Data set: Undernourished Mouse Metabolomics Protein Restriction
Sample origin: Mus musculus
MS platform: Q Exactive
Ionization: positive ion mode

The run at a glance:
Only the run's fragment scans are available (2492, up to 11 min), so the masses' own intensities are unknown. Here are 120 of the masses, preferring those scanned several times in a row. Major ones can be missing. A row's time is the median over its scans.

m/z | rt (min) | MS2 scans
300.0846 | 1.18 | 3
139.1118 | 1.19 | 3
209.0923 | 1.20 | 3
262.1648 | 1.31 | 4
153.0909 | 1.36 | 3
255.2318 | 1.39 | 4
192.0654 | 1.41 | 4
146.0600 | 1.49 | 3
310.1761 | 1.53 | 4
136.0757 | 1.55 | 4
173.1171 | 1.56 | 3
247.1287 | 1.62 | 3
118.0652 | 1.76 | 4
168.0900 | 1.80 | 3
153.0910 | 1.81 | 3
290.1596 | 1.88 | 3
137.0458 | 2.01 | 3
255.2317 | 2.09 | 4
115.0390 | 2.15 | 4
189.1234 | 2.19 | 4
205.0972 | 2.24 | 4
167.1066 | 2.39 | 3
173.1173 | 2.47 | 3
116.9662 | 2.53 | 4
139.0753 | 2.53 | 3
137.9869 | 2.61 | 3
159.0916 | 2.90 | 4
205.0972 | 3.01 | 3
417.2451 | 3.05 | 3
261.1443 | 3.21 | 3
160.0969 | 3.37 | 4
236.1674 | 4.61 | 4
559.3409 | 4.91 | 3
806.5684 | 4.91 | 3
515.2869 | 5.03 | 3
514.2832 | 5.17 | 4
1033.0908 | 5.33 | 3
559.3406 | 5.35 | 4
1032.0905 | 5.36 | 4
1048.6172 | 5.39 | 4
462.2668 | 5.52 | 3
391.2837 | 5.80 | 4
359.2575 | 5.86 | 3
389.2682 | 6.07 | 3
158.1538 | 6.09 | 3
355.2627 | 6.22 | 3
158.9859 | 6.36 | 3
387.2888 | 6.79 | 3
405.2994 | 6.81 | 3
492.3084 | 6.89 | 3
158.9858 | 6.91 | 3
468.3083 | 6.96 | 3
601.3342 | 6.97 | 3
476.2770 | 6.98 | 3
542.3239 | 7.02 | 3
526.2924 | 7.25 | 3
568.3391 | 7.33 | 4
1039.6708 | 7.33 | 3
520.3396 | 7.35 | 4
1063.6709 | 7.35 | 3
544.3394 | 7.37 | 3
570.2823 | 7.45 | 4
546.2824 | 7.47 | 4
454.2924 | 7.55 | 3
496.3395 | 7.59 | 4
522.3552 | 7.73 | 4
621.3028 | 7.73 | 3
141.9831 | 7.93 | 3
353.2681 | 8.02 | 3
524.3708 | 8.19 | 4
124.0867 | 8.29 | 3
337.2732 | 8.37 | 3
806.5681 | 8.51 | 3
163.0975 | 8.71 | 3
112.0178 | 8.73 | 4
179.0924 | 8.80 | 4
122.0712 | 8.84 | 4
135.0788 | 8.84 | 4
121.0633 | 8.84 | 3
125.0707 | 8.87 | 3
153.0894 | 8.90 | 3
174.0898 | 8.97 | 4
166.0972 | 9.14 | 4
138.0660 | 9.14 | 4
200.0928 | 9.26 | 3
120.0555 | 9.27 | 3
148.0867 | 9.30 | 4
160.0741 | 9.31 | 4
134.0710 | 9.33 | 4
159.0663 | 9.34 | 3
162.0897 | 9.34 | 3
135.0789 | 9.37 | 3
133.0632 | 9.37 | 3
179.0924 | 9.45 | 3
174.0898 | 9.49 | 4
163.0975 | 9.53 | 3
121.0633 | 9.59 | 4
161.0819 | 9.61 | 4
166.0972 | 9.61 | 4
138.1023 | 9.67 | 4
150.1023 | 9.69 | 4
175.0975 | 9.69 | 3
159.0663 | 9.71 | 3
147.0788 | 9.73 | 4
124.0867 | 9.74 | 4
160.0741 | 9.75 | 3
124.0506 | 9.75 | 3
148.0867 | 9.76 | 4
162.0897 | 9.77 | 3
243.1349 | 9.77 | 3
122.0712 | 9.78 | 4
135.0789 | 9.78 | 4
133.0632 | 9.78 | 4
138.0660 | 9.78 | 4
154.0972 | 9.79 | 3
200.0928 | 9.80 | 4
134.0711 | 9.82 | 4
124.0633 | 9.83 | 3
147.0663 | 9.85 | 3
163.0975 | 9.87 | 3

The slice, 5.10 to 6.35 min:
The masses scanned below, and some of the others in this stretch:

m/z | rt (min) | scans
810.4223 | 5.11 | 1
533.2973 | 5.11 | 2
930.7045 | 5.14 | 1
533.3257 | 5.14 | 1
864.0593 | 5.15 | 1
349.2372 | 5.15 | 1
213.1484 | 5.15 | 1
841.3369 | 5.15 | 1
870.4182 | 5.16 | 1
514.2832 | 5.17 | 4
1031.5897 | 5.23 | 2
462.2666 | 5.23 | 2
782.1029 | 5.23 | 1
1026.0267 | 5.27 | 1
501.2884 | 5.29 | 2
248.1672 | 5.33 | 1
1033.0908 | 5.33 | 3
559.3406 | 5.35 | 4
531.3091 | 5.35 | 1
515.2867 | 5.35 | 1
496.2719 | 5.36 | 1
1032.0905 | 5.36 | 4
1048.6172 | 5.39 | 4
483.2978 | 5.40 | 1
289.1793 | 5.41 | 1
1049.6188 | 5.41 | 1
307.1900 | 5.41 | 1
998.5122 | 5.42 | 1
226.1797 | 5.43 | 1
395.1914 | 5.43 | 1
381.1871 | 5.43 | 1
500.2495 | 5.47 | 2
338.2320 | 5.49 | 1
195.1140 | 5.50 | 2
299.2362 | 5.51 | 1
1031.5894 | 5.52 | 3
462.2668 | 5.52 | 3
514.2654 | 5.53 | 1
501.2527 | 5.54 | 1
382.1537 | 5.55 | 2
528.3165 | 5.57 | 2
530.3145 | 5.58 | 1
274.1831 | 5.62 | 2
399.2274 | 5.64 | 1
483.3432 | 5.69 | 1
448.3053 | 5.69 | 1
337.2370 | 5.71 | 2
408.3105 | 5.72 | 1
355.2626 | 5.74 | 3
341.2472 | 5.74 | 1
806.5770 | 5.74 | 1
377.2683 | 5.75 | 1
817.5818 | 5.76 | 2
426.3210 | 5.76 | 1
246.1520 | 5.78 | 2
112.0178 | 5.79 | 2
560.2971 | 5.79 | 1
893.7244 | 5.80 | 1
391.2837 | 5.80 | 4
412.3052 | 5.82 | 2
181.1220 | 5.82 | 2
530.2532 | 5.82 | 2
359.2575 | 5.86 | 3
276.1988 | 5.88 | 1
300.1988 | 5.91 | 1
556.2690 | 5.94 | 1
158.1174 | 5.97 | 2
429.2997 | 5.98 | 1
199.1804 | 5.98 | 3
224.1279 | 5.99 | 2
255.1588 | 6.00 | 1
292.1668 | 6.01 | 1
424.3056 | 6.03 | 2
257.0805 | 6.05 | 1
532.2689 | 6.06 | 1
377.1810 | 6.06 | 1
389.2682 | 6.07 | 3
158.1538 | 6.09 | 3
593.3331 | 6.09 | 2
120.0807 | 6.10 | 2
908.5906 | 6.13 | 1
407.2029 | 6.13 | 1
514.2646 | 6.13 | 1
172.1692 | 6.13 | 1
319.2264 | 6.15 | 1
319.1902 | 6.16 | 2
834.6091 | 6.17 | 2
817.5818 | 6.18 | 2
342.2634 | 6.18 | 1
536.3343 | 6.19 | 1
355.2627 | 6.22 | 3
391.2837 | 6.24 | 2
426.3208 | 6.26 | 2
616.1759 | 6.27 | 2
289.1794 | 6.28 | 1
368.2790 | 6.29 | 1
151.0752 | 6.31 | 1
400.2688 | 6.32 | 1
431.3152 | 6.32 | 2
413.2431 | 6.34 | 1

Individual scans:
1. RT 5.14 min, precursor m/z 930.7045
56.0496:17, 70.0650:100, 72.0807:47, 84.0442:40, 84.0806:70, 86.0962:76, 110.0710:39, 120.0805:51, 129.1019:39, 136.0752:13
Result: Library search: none. No confident formula. Low-mass fragments fit 136.0752 C8H10NO+, 129.1019 C6H13N2O+, 120.0805 C8H10N+, 110.0710 C5H8N3+, 86.0962 C5H12N+, 84.0806 C5H10N+, 84.0442 C4H6NO+, 72.0807 C4H10N+, 70.0650 C4H8N+, 56.0496 C3H6N+. Often a marker: 120.0805 (phenylalanine immonium), 110.0710 (histidine immonium), 86.0962 (leucine or isoleucine immonium); isomers are possible.

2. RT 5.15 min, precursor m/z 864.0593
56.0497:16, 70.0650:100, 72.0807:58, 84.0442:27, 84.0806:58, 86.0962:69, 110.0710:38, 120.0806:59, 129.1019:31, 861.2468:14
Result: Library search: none. No confident formula. Low-mass fragments fit 129.1019 C6H13N2O+, 120.0806 C8H10N+, 110.0710 C5H8N3+, 86.0962 C5H12N+, 84.0806 C5H10N+, 84.0442 C4H6NO+, 72.0807 C4H10N+, 70.0650 C4H8N+, 56.0497 C3H6N+. Often a marker: 120.0806 (phenylalanine immonium), 110.0710 (histidine immonium), 86.0962 (leucine or isoleucine immonium); isomers are possible.

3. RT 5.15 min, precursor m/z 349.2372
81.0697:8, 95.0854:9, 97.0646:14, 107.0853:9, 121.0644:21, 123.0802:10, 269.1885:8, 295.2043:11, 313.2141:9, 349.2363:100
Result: Tentatively 20beta-dihydrocorticosterone, CC12CCC(=O)C=C1CCC1C2C(O)CC2(C)C(C(O)CO)CCC12 (C21H32O4, [M+H]+). Estimated probability 0.52. Class: Steroids and steroid derivatives.
Assigned peaks:
- 349.2363 C21H33O4+ precursor
- 295.2043 C21H27O+
- 269.1885 C19H25O+
- 123.0802 C8H11O+
- 121.0644 C8H9O+
- 107.0853 C8H11+
- 97.0646 C6H9O+
- 95.0854 C7H11+
- 81.0697 C6H9+
Candidates for C21H32O4 [M+H]+, with the chance of each:
- 20beta-dihydrocorticosterone, CC12CCC(=O)C=C1CCC1C2C(O)CC2(C)C(C(O)CO)CCC12, p=0.52
- CC12CCC3C(CCC4=CC(=O)CC(O)C43C)C1CCC2C(O)CO, p=0.05
- other, p=0.43

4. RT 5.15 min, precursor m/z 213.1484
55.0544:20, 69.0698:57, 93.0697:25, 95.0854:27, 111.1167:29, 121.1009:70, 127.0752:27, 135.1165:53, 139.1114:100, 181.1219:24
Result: Ion formula C12H21O3+; adduct and structure open. Estimated probability 1.00.
Assigned peaks:
- 181.1219 C11H17O2+
- 139.1114 C9H15O+
- 135.1165 C10H15+
- 127.0752 C7H11O2+
- 121.1009 C9H13+
- 111.1167 C8H15+
- 95.0854 C7H11+
- 93.0697 C7H9+
- 69.0698 C5H9+
- 55.0544 C4H7+

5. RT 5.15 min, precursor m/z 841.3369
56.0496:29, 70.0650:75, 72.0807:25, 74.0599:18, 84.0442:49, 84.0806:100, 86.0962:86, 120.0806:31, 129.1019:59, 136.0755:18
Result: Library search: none. No confident formula. Low-mass fragments fit 136.0755 C8H10NO+, 129.1019 C6H13N2O+, 120.0806 C8H10N+, 86.0962 C5H12N+, 84.0806 C5H10N+, 84.0442 C4H6NO+, 74.0599 C3H8NO+, 72.0807 C4H10N+, 70.0650 C4H8N+, 56.0496 C3H6N+. Often a marker: 136.0755 (tyrosine immonium), 120.0806 (phenylalanine immonium), 86.0962 (leucine or isoleucine immonium); isomers are possible.

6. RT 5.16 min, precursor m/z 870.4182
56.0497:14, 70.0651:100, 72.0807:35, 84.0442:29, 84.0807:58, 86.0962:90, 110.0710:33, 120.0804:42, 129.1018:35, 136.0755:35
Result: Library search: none. No confident formula. Low-mass fragments fit 136.0755 C8H10NO+, 129.1018 C6H13N2O+, 120.0804 C8H10N+, 110.0710 C5H8N3+, 86.0962 C5H12N+, 84.0807 C5H10N+, 84.0442 C4H6NO+, 72.0807 C4H10N+, 70.0651 C4H8N+, 56.0497 C3H6N+. Often a marker: 136.0755 (tyrosine immonium), 120.0804 (phenylalanine immonium), 110.0710 (histidine immonium); isomers are possible.

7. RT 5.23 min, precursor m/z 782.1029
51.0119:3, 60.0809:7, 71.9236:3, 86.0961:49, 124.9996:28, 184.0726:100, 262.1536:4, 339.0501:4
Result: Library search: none. No confident formula. Low-mass fragments fit 86.0961 C5H12N+, 60.0809 C3H10N+.

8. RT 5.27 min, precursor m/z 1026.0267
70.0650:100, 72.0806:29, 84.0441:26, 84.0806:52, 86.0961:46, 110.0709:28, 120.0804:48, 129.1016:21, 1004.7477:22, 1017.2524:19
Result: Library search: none. No confident formula. Low-mass fragments fit 129.1016 C6H13N2O+, 120.0804 C8H10N+, 110.0709 C5H8N3+, 86.0961 C5H12N+, 84.0806 C5H10N+, 84.0441 C4H6NO+, 72.0806 C4H10N+, 70.0650 C4H8N+. Often a marker: 120.0804 (phenylalanine immonium), 110.0709 (histidine immonium), 86.0961 (leucine or isoleucine immonium); isomers are possible.

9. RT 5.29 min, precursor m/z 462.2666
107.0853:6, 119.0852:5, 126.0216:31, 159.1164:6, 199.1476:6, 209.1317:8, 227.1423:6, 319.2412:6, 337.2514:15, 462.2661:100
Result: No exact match. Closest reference: Taurocholic acid, CC(CCC(=O)NCCS(=O)(=O)O)C1CCC2C3C(O)CC4CC(O)CCC4(C)C3CC(O)C12C ([M+H-2H2O]+ 480.2778), shifted by -18.0106 (-H2O). (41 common, 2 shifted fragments) Ion formula C26H40NO4S+. The formula is firmer than the structure.
Assigned peaks:
- 462.2661 C26H40NO4S+ precursor
- 337.2514 C24H33O+
- 319.2412 C24H31+
- 209.1317 C16H17+
- 199.1476 C15H19+
- 159.1164 C12H15+
- 126.0216 C2H8NO3S+
- 119.0852 C9H11+
- 107.0853 C8H11+

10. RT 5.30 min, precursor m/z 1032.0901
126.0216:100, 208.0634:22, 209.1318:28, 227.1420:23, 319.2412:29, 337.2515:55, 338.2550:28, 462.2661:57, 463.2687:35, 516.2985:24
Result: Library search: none. No confident formula.

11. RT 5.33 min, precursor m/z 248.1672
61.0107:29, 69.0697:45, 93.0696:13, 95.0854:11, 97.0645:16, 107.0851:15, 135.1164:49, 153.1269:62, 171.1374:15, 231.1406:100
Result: Ion formula C12H26NO2S+; adduct and structure open. Estimated probability 0.98.
Assigned peaks:
- 231.1406 C12H23O2S+
- 171.1374 C10H19O2+
- 153.1269 C10H17O+
- 135.1164 C10H15+
- 107.0851 C8H11+
- 97.0645 C6H9O+
- 95.0854 C7H11+
- 93.0696 C7H9+
- 69.0697 C5H9+
- 61.0107 C2H5S+

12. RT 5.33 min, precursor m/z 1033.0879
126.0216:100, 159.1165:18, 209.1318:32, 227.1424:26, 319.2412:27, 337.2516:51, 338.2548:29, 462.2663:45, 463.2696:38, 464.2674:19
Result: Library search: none. No confident formula. Low-mass fragments fit 159.1165 C12H15+.

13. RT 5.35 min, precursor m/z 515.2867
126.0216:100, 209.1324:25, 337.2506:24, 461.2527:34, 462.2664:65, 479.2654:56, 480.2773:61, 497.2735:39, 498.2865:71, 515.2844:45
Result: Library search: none. No confident formula. Mass differences fit 2 H2O to 479.2654.

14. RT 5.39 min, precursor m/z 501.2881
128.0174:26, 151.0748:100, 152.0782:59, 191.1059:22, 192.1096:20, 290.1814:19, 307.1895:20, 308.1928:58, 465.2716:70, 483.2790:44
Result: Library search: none. No confident formula.

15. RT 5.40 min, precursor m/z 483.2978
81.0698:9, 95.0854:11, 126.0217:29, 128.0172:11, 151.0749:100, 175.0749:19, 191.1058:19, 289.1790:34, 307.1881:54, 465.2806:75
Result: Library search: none. No confident formula. Low-mass fragments fit 95.0854 C7H11+, 81.0698 C6H9+.

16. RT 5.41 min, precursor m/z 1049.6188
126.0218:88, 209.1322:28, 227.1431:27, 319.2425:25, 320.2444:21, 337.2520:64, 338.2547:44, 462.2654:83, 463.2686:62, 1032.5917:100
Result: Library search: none. No confident formula. Mass differences fit NH3 to 1032.5917.

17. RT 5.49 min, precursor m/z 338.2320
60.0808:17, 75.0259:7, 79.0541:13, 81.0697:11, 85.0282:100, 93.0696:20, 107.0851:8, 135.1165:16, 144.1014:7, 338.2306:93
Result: Ion C19H32NO4+, likely [M+H]+ of C19H31NO4; structure open. Estimated probability 0.76.
Assigned peaks:
- 338.2306 C19H32NO4+ precursor
- 144.1014 C7H14NO2+
- 135.1165 C10H15+
- 107.0851 C8H11+
- 93.0696 C7H9+
- 85.0282 C4H5O2+
- 81.0697 C6H9+
- 79.0541 C6H7+
- 60.0808 C3H10N+

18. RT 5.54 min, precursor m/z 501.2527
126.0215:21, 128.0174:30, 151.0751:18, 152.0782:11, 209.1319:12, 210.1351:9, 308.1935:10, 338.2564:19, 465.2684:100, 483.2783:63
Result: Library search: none. No confident formula. Low-mass fragments fit 151.0751 C9H11O2+.

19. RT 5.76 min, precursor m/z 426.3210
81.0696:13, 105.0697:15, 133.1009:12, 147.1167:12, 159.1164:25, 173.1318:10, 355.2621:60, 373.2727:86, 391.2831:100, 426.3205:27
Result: [M+NH4]+ of C24H40O5; a weak lead is Muricholic acid, CC(CCC(=O)O)C1CCC2C3C(O)C(O)C4CC(O)CCC4(C)C3CCC12C or something close to it. Estimated probability 0.58. Class: Steroids and steroid derivatives.
Assigned peaks:
- 426.3205 C24H44NO5+ precursor
- 391.2831 C24H39O4+
- 373.2727 C24H37O3+
- 355.2621 C24H35O2+
- 173.1318 C13H17+
- 159.1164 C12H15+
- 147.1167 C11H15+
- 133.1009 C10H13+
- 105.0697 C8H9+
- 81.0696 C6H9+
Candidates for C24H40O5 [M+NH4]+, with the chance of each:
- Muricholic acid, CC(CCC(=O)O)C1CCC2C3C(O)C(O)C4CC(O)CCC4(C)C3CCC12C, p=0.19
- CC(CCC(=O)O)C1CCC2C3CCC4CCC(O)C(O)(O)C4(C)C3CCC12C, p=0.07
- 3a,4b,7a-trihydroxy-5b-cholanoic acid, CC(CCC(=O)O)C1CCC2C3C(O)CC4C(O)C(O)CCC4(C)C3CCC12C, p=0.05
- 3beta,5alpha,6beta-Trihydroxycholan-24-oic Acid, CC(CCC(=O)O)C1CCC2C3CC(O)C4(O)CC(O)CCC4(C)C3CCC12C, p=0.05
- avicholic acid, CC(CCC(=O)O)C1C(O)CC2C3C(O)CC4CC(O)CCC4(C)C3CCC21C, p=0.05
- other, p=0.59

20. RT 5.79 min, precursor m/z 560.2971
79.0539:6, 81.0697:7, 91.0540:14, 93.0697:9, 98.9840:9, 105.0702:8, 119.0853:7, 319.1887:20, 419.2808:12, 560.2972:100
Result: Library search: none. No confident formula. Low-mass fragments fit 119.0853 C9H11+, 105.0702 C8H9+, 93.0697 C7H9+, 91.0540 C7H7+, 81.0697 C6H9+, 79.0539 C6H7+. Often a marker: 91.0540 (benzyl or tropylium); isomers are possible.

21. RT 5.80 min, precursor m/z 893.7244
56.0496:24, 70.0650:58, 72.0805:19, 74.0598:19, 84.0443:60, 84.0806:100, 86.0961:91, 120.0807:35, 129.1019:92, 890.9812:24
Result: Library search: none. No confident formula. Low-mass fragments fit 129.1019 C6H13N2O+, 120.0807 C8H10N+, 86.0961 C5H12N+, 84.0806 C5H10N+, 84.0443 C4H6NO+, 74.0598 C3H8NO+, 72.0805 C4H10N+, 70.0650 C4H8N+, 56.0496 C3H6N+. Often a marker: 120.0807 (phenylalanine immonium), 86.0961 (leucine or isoleucine immonium), 84.0806 (lysine or pipecolate immonium); isomers are possible.

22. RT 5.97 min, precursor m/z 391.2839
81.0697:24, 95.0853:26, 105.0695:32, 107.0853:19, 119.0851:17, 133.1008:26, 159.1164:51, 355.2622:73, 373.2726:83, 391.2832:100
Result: This mass peaks at the same time as that of scan 19, and the two masses fit one molecule, C24H40O5, as [M+NH4]+ there and [M+H-H2O]+ here. So this ion is probably C24H39O4+.
Assigned peaks:
- 391.2832 C24H39O4+ precursor
- 373.2726 C24H37O3+
- 355.2622 C24H35O2+
- 159.1164 C12H15+
- 133.1008 C10H13+
- 119.0851 C9H11+
- 107.0853 C8H11+
- 105.0695 C8H9+
- 95.0853 C7H11+
- 81.0697 C6H9+
Candidates for C24H38O4 [M+H]+, with the chance of each:
- CC(CCC(=O)O)C1CCC2C3CC(=O)C4CC(O)CCC4(C)C3CCC12C, p=0.09
- 3beta,7beta-Dihydroxychol-5-en-24-oic Acid, CC(CCC(=O)O)C1CCC2C3C(O)C=C4CC(O)CCC4(C)C3CCC12C, p=0.05
- other, p=0.86

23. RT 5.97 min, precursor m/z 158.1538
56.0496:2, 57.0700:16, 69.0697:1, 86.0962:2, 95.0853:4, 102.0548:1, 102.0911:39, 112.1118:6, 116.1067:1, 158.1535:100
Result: Ion formula C9H20NO+; adduct and structure open. May be an in-source fragment. Estimated probability 1.00.
Assigned peaks:
- 158.1535 C9H20NO+ precursor
- 112.1118 C7H14N+
- 102.0911 C5H12NO+
- 95.0853 C7H11+
- 86.0962 C5H12N+
- 57.0700 C4H9+
- 56.0496 C3H6N+

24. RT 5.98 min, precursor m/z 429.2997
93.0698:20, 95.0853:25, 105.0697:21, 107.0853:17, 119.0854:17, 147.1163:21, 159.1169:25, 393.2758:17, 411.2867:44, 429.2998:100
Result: Ion formula C27H41O4+; adduct and structure open. Estimated probability 1.00.
Assigned peaks:
- 429.2998 C27H41O4+ precursor
- 159.1169 C12H15+
- 147.1163 C11H15+
- 119.0854 C9H11+
- 107.0853 C8H11+
- 105.0697 C8H9+
- 95.0853 C7H11+
- 93.0698 C7H9+

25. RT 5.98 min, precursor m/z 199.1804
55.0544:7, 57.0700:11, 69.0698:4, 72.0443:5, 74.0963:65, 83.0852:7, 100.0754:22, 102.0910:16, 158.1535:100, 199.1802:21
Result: Ion formula C11H23N2O+; adduct and structure open. Estimated probability 0.99. Class: Organic carbonic acids and derivatives.
Assigned peaks:
- 199.1802 C11H23N2O+ precursor
- 158.1535 C9H20NO+
- 102.0910 C5H12NO+
- 100.0754 C5H10NO+
- 83.0852 C6H11+
- 74.0963 C4H12N+
- 72.0443 C3H6NO+
- 69.0698 C5H9+
- 57.0700 C4H9+
- 55.0544 C4H7+

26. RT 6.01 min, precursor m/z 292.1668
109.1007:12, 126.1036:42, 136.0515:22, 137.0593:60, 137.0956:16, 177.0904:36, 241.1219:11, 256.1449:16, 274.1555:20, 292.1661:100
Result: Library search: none. Ranked ion formulas (unconfirmed): C14H27ClNO3+ 0.25. Mass differences fit H2O to 274.1555, 2 H2O to 256.1449. Low-mass fragments fit 137.0956 C9H13O+, 109.1007 C8H13+.

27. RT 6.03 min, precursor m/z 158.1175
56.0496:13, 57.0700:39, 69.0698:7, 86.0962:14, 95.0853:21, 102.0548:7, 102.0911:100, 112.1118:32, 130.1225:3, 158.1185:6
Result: Ion C8H16NO2+, likely [M+H]+ of C8H15NO2; structure open. Estimated probability 0.84.
Assigned peaks:
- 158.1185 C8H16NO2+ precursor
- 112.1118 C7H14N+
- 102.0911 C5H12NO+
- 102.0548 C4H8NO2+
- 95.0853 C7H11+
- 86.0962 C5H12N+
- 69.0698 C5H9+
- 57.0700 C4H9+
- 56.0496 C3H6N+

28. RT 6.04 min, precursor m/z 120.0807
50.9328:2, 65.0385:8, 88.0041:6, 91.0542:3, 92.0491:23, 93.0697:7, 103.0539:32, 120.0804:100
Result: Ion formula C8H10N+; adduct and structure open. May be an in-source fragment. Estimated probability 1.00.
Assigned peaks:
- 120.0804 C8H10N+ precursor
- 103.0539 C8H7+
- 93.0697 C7H9+
- 92.0491 C6H6N+
- 91.0542 C7H7+
- 65.0385 C5H5+

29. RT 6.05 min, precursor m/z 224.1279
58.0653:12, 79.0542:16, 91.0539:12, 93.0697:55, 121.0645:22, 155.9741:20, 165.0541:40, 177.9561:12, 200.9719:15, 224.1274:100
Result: Ion formula C12H18NO3+; adduct and structure open. Estimated probability 1.00.
Assigned peaks:
- 224.1274 C12H18NO3+ precursor
- 165.0541 C9H9O3+
- 121.0645 C8H9O+
- 93.0697 C7H9+
- 91.0539 C7H7+
- 79.0542 C6H7+
- 58.0653 C3H8N+

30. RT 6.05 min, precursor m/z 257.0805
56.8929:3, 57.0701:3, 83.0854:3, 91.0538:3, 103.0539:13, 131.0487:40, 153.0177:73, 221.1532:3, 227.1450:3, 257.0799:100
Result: Ion C15H13O4+, likely [M+H]+ of C15H12O4; structure open. Estimated probability 0.97.
Assigned peaks:
- 257.0799 C15H13O4+ precursor
- 153.0177 C7H5O4+
- 131.0487 C9H7O+
- 103.0539 C8H7+
- 91.0538 C7H7+
Candidates for C15H12O4 [M+H]+, with the chance of each:
- O=C1CC(=C2C=CCC=C2)Oc2cc(O)cc(O)c21 (in silico), p=0.12
- O=C1C=C(O)CC(=O)C1=C(O)C=Cc1ccccc1 (in silico), p=0.08
- other, p=0.80

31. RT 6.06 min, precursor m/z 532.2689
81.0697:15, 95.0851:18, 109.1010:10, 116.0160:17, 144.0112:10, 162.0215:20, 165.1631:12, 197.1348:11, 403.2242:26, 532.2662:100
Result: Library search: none. No confident formula. Low-mass fragments fit 165.1631 C12H21+, 109.1010 C8H13+, 95.0851 C7H11+, 81.0697 C6H9+.

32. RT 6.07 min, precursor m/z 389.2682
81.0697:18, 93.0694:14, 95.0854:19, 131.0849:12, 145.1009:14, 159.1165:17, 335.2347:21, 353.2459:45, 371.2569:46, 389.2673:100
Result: Ion formula C24H37O4+; adduct and structure open. Estimated probability 1.00. Class: Steroids and steroid derivatives. May be an in-source fragment.
Assigned peaks:
- 389.2673 C24H37O4+ precursor
- 371.2569 C24H35O3+
- 353.2459 C24H33O2+
- 159.1165 C12H15+
- 145.1009 C11H13+
- 131.0849 C10H11+
- 95.0854 C7H11+
- 93.0694 C7H9+
- 81.0697 C6H9+

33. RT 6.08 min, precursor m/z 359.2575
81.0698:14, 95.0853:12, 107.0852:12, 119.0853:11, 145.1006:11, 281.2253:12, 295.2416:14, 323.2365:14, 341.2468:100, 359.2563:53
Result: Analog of 9-acetyl-17-hydroxy-10,14-dimethyl-20-oxahexacyclo[11.9.0.0<2,10>.0<4,9>.0<14, 19>.0<19,21>]docosane (CC(=O)C12CCCCC1CC1C3CC4OC45CC(O)CCC5(C)C3CCC12C); mass difference -28.0313, -C2H4. 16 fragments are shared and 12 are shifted. Likely C23H34O3, observed as [M+H]+. The link is tentative.
Assigned peaks:
- 359.2563 C23H35O3+ precursor
- 341.2468 C23H33O2+
- 323.2365 C23H31O+
- 281.2253 C21H29+
- 145.1006 C11H13+
- 119.0853 C9H11+
- 107.0852 C8H11+
- 95.0853 C7H11+
- 81.0698 C6H9+

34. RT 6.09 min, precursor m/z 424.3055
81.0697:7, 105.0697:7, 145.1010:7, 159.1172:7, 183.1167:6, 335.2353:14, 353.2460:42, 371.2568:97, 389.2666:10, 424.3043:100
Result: Tentatively 3-Dehydrocholic acid, CC(CCC(=O)O)C1CCC2C3C(O)CC4CC(=O)CCC4(C)C3CC(O)C12C (C24H38O5, [M+NH4]+). Estimated probability 0.52. Class: Steroids and steroid derivatives.
Assigned peaks:
- 424.3043 C24H42NO5+ precursor
- 389.2666 C24H37O4+
- 371.2568 C24H35O3+
- 353.2460 C24H33O2+
- 335.2353 C24H31O+
- 183.1167 C14H15+
- 159.1172 C12H15+
- 145.1010 C11H13+
- 105.0697 C8H9+
- 81.0697 C6H9+
Candidates for C24H38O5 [M+NH4]+, with the chance of each:
- 3-Dehydrocholic acid, CC(CCC(=O)O)C1CCC2C3C(O)CC4CC(=O)CCC4(C)C3CC(O)C12C, p=0.52
- 6alpha,7alpha-Dihydroxy-3-oxo-5beta-cholan-24-oic Acid, CC(CCC(=O)O)C1CCC2C3C(O)C(O)C4CC(=O)CCC4(C)C3CCC12C, p=0.06
- 6beta,12alpha-Dihydroxy-3-oxo-5beta-cholan-24-oic Acid, CC(CCC(=O)O)C1CCC2C3CC(O)C4CC(=O)CCC4(C)C3CC(O)C12C, p=0.05
- CC(CCC(=O)O)C1CCC2C3CCC4CC(O)CC(=O)C4(C)C3CC(O)C12C, p=0.05
- other, p=0.32

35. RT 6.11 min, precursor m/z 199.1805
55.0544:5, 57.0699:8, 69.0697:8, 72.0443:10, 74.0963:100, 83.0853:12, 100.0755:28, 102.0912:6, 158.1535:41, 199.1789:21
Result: Ion formula C11H23N2O+; adduct and structure open. Estimated probability 0.99. Class: Organic carbonic acids and derivatives.
Assigned peaks:
- 199.1789 C11H23N2O+ precursor
- 158.1535 C9H20NO+
- 102.0912 C5H12NO+
- 100.0755 C5H10NO+
- 83.0853 C6H11+
- 74.0963 C4H12N+
- 72.0443 C3H6NO+
- 69.0697 C5H9+
- 57.0699 C4H9+
- 55.0544 C4H7+

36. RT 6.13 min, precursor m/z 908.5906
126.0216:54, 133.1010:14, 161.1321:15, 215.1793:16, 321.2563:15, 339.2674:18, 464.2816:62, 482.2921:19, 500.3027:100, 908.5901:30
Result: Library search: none. No confident formula. Low-mass fragments fit 161.1321 C12H17+, 133.1010 C10H13+.

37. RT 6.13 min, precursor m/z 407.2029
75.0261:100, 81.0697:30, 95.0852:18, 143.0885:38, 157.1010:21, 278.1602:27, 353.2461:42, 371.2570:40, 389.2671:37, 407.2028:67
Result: Best ion formula, uncertain: C18H35N2O4S2+. This spectrum alone may not be enough to confirm it. Estimated probability 0.53.
Assigned peaks:
- 407.2028 C18H35N2O4S2+ precursor
- 278.1602 C13H28NOS2+
- 157.1010 C12H13+
- 143.0885 C8H15S+
- 95.0852 C7H11+
- 81.0697 C6H9+
- 75.0261 C3H7S+

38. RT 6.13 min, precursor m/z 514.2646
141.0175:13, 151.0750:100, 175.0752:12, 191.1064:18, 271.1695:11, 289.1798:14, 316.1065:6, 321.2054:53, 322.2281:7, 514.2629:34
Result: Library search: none. Ranked ion formulas (unconfirmed): C25H40NO10+ 0.79. Under C25H40NO10+: assigned product ions: 321.2054 C19H29O4+, 289.1798 C18H25O3+, 271.1695 C18H23O2+, 191.1064 C12H15O2+, 175.0752 C11H11O2+, 151.0750 C9H11O2+, 141.0175 C6H5O4+.

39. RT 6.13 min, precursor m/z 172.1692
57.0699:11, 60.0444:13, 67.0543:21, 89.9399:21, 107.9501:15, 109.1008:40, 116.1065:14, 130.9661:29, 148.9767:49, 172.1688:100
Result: Ion C10H22NO+, likely [M+H]+ of C10H21NO; structure open.

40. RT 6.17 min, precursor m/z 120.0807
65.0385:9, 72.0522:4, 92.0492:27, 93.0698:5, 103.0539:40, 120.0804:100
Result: Ion formula C8H10N+; adduct and structure open. Estimated probability 1.00.
Assigned peaks:
- 120.0804 C8H10N+ precursor
- 103.0539 C8H7+
- 93.0698 C7H9+
- 92.0492 C6H6N+
- 65.0385 C5H5+

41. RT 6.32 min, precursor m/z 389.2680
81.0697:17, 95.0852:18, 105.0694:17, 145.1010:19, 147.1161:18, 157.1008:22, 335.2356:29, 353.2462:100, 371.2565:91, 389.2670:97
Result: This mass peaks at the same time as that of scan 34, and together they fit one molecule, C24H38O5, as [M+NH4]+ there and [M+H-H2O]+ here. The ion is then C24H37O4+.
Assigned peaks:
- 389.2670 C24H37O4+ precursor
- 371.2565 C24H35O3+
- 353.2462 C24H33O2+
- 335.2356 C24H31O+
- 157.1008 C12H13+
- 147.1161 C11H15+
- 145.1010 C11H13+
- 105.0694 C8H9+
- 95.0852 C7H11+
- 81.0697 C6H9+
Candidates, with the chance of each:
- 3beta,7alpha,12alpha-Trihydroxychol-5-en-24-oic Acid, CC(CCC(=O)O)C1CCC2C3C(O)C=C4CC(O)CCC4(C)C3CC(O)C12C as [M+H-H2O]+, p=0.11
- CC(CCC(=O)O)C1CCC2C3C(O)C(O)C4CC(O)CCC4(C)C3CC(O)C12C as [M+H-2H2O]+, p=0.05
- CC(CCC(=O)O)C1CCC2C3C(=O)C(O)C4CC(O)CCC4(C)C3CCC12C as [M+H-H2O]+, p=0.04
- other, p=0.80

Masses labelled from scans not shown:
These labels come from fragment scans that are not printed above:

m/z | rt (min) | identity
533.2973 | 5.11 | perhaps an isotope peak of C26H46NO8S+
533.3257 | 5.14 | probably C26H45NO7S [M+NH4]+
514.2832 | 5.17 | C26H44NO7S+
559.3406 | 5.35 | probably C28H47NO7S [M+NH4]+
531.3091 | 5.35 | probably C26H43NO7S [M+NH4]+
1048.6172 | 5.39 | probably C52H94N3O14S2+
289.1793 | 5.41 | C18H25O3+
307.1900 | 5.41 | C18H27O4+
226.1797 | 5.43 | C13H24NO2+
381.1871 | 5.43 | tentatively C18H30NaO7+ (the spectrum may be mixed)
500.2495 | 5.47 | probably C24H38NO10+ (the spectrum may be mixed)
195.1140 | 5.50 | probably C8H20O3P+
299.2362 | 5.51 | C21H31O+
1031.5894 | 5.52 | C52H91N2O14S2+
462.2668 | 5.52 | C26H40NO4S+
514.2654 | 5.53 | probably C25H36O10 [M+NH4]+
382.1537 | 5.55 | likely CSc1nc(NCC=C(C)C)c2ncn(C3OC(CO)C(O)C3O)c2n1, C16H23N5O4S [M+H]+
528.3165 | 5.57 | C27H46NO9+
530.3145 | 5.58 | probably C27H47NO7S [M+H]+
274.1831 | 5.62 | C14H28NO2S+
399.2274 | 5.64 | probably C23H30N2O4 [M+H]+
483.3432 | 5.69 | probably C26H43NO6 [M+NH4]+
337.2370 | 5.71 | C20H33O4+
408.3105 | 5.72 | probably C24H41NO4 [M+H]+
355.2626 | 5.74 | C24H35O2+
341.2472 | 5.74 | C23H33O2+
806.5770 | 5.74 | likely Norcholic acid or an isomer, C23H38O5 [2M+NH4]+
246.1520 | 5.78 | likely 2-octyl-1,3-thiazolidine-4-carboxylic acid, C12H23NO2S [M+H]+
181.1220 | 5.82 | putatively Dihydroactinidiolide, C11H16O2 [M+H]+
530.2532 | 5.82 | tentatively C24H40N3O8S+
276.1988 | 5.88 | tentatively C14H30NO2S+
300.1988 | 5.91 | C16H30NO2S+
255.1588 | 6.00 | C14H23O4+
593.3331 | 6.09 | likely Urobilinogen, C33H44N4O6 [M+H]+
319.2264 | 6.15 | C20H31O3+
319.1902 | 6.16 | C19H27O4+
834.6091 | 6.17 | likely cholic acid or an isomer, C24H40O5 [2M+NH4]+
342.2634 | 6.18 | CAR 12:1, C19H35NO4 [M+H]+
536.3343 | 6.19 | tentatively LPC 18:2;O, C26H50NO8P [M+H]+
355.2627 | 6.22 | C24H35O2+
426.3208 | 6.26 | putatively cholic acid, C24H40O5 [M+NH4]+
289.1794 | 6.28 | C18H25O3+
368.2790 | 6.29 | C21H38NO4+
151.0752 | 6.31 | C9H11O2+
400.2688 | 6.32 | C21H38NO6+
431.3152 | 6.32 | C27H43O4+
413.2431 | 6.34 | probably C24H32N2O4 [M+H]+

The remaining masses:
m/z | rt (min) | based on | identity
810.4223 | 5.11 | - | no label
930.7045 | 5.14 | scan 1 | no label
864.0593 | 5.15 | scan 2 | no label
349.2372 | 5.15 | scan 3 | tentatively 20beta-dihydrocorticosterone, C21H32O4 [M+H]+
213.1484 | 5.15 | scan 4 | C12H21O3+
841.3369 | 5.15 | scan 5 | no label
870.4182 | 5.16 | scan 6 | no label
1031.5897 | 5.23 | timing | probably [2M+H]+ of the molecule that gives 533.3257 (C26H45NO7S)
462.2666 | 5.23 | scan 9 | C26H40NO4S+
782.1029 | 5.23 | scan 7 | no label
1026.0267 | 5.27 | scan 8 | no label
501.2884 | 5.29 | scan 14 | no label
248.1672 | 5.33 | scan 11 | C12H26NO2S+
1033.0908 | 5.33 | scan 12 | no label
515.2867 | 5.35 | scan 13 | no label
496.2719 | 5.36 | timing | probably [M+H-H2O]+ of the molecule that gives 531.3091 (C26H43NO7S)
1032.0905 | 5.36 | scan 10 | no label
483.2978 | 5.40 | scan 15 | no label
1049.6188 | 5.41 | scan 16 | no label
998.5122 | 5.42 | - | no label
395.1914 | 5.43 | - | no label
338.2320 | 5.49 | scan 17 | probably C19H31NO4 [M+H]+
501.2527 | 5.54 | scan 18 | no label
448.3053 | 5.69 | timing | probably [M+H-H2O]+ of the molecule that gives 483.3432 (C26H43NO6)
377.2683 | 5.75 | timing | probably [M+H-H2O]+ of the molecule that gives 806.5770 (likely Norcholic acid or an isomer)
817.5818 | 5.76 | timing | probably [2M+H]+ of the molecule that gives 426.3210 (tentatively Muricholic acid or an isomer)
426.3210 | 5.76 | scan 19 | tentatively Muricholic acid or an isomer, C24H40O5 [M+NH4]+
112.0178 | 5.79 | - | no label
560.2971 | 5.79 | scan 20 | no label
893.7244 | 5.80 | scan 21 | no label
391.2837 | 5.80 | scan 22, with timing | probably [M+H-H2O]+ of the molecule that gives 426.3210 (tentatively Muricholic acid or an isomer)
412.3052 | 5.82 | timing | probably [M+NH4]+ of the molecule that gives 806.5770 (likely Norcholic acid or an isomer)
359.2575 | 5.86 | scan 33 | probably C23H34O3 [M+H]+
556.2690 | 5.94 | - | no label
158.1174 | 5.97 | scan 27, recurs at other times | probably C8H15NO2 [M+H]+ (perhaps background, or a peak's tail)
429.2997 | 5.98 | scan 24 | C27H41O4+
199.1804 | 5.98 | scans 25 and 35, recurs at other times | C11H23N2O+ (perhaps background, or a peak's tail)
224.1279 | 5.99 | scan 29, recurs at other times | C12H18NO3+ (perhaps background, or a peak's tail)
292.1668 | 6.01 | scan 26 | no label
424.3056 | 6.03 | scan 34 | tentatively 3-Dehydrocholic acid, C24H38O5 [M+NH4]+
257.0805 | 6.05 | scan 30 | probably C15H12O4 [M+H]+
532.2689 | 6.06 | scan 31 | no label
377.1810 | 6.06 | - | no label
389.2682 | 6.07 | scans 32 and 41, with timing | probably [M+H-H2O]+ of the molecule that gives 424.3056 (tentatively 3-Dehydrocholic acid)
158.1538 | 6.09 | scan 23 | C9H20NO+
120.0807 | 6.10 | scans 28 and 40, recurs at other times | C8H10N+ (perhaps background, or a peak's tail)
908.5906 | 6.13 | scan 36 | no label
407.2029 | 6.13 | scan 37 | tentatively C18H35N2O4S2+
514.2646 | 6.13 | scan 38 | no label
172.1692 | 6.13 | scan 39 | probably C10H21NO [M+H]+
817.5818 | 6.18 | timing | probably [2M+H]+ of the molecule that gives 426.3208 (putatively cholic acid)
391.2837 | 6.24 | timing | probably [M+H-H2O]+ of the molecule that gives 426.3208 (putatively cholic acid)
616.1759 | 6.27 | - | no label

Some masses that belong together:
- At 5.14 min, 2 masses probably come from one molecule, C26H45NO7S: 533.3257 [M+NH4]+ and 1031.5897 [2M+H]+.
- At 5.35 min, 2 masses probably come from one molecule, C26H43NO7S: 531.3091 [M+NH4]+ and 496.2719 [M+H-H2O]+.
- At 5.69 min, 2 masses probably come from one molecule, C26H43NO6: 483.3432 [M+NH4]+ and 448.3053 [M+H-H2O]+.
- At 5.74 min, 3 masses probably come from one molecule, likely Norcholic acid or an isomer (C23H38O5): 806.5770 [2M+NH4]+, 412.3052 [M+NH4]+ and 377.2683 [M+H-H2O]+.
- At 5.76 min, 3 masses probably come from one molecule, tentatively Muricholic acid or an isomer (C24H40O5): 426.3210 [M+NH4]+, 391.2837 [M+H-H2O]+ and 817.5818 [2M+H]+.
- At 6.03 min, 2 masses probably come from one molecule, tentatively 3-Dehydrocholic acid (C24H38O5): 424.3056 [M+NH4]+ and 389.2682 [M+H-H2O]+.
- At 6.26 min, 3 masses probably come from one molecule, putatively cholic acid (C24H40O5): 426.3208 [M+NH4]+, 391.2837 [M+H-H2O]+ and 817.5818 [2M+H]+.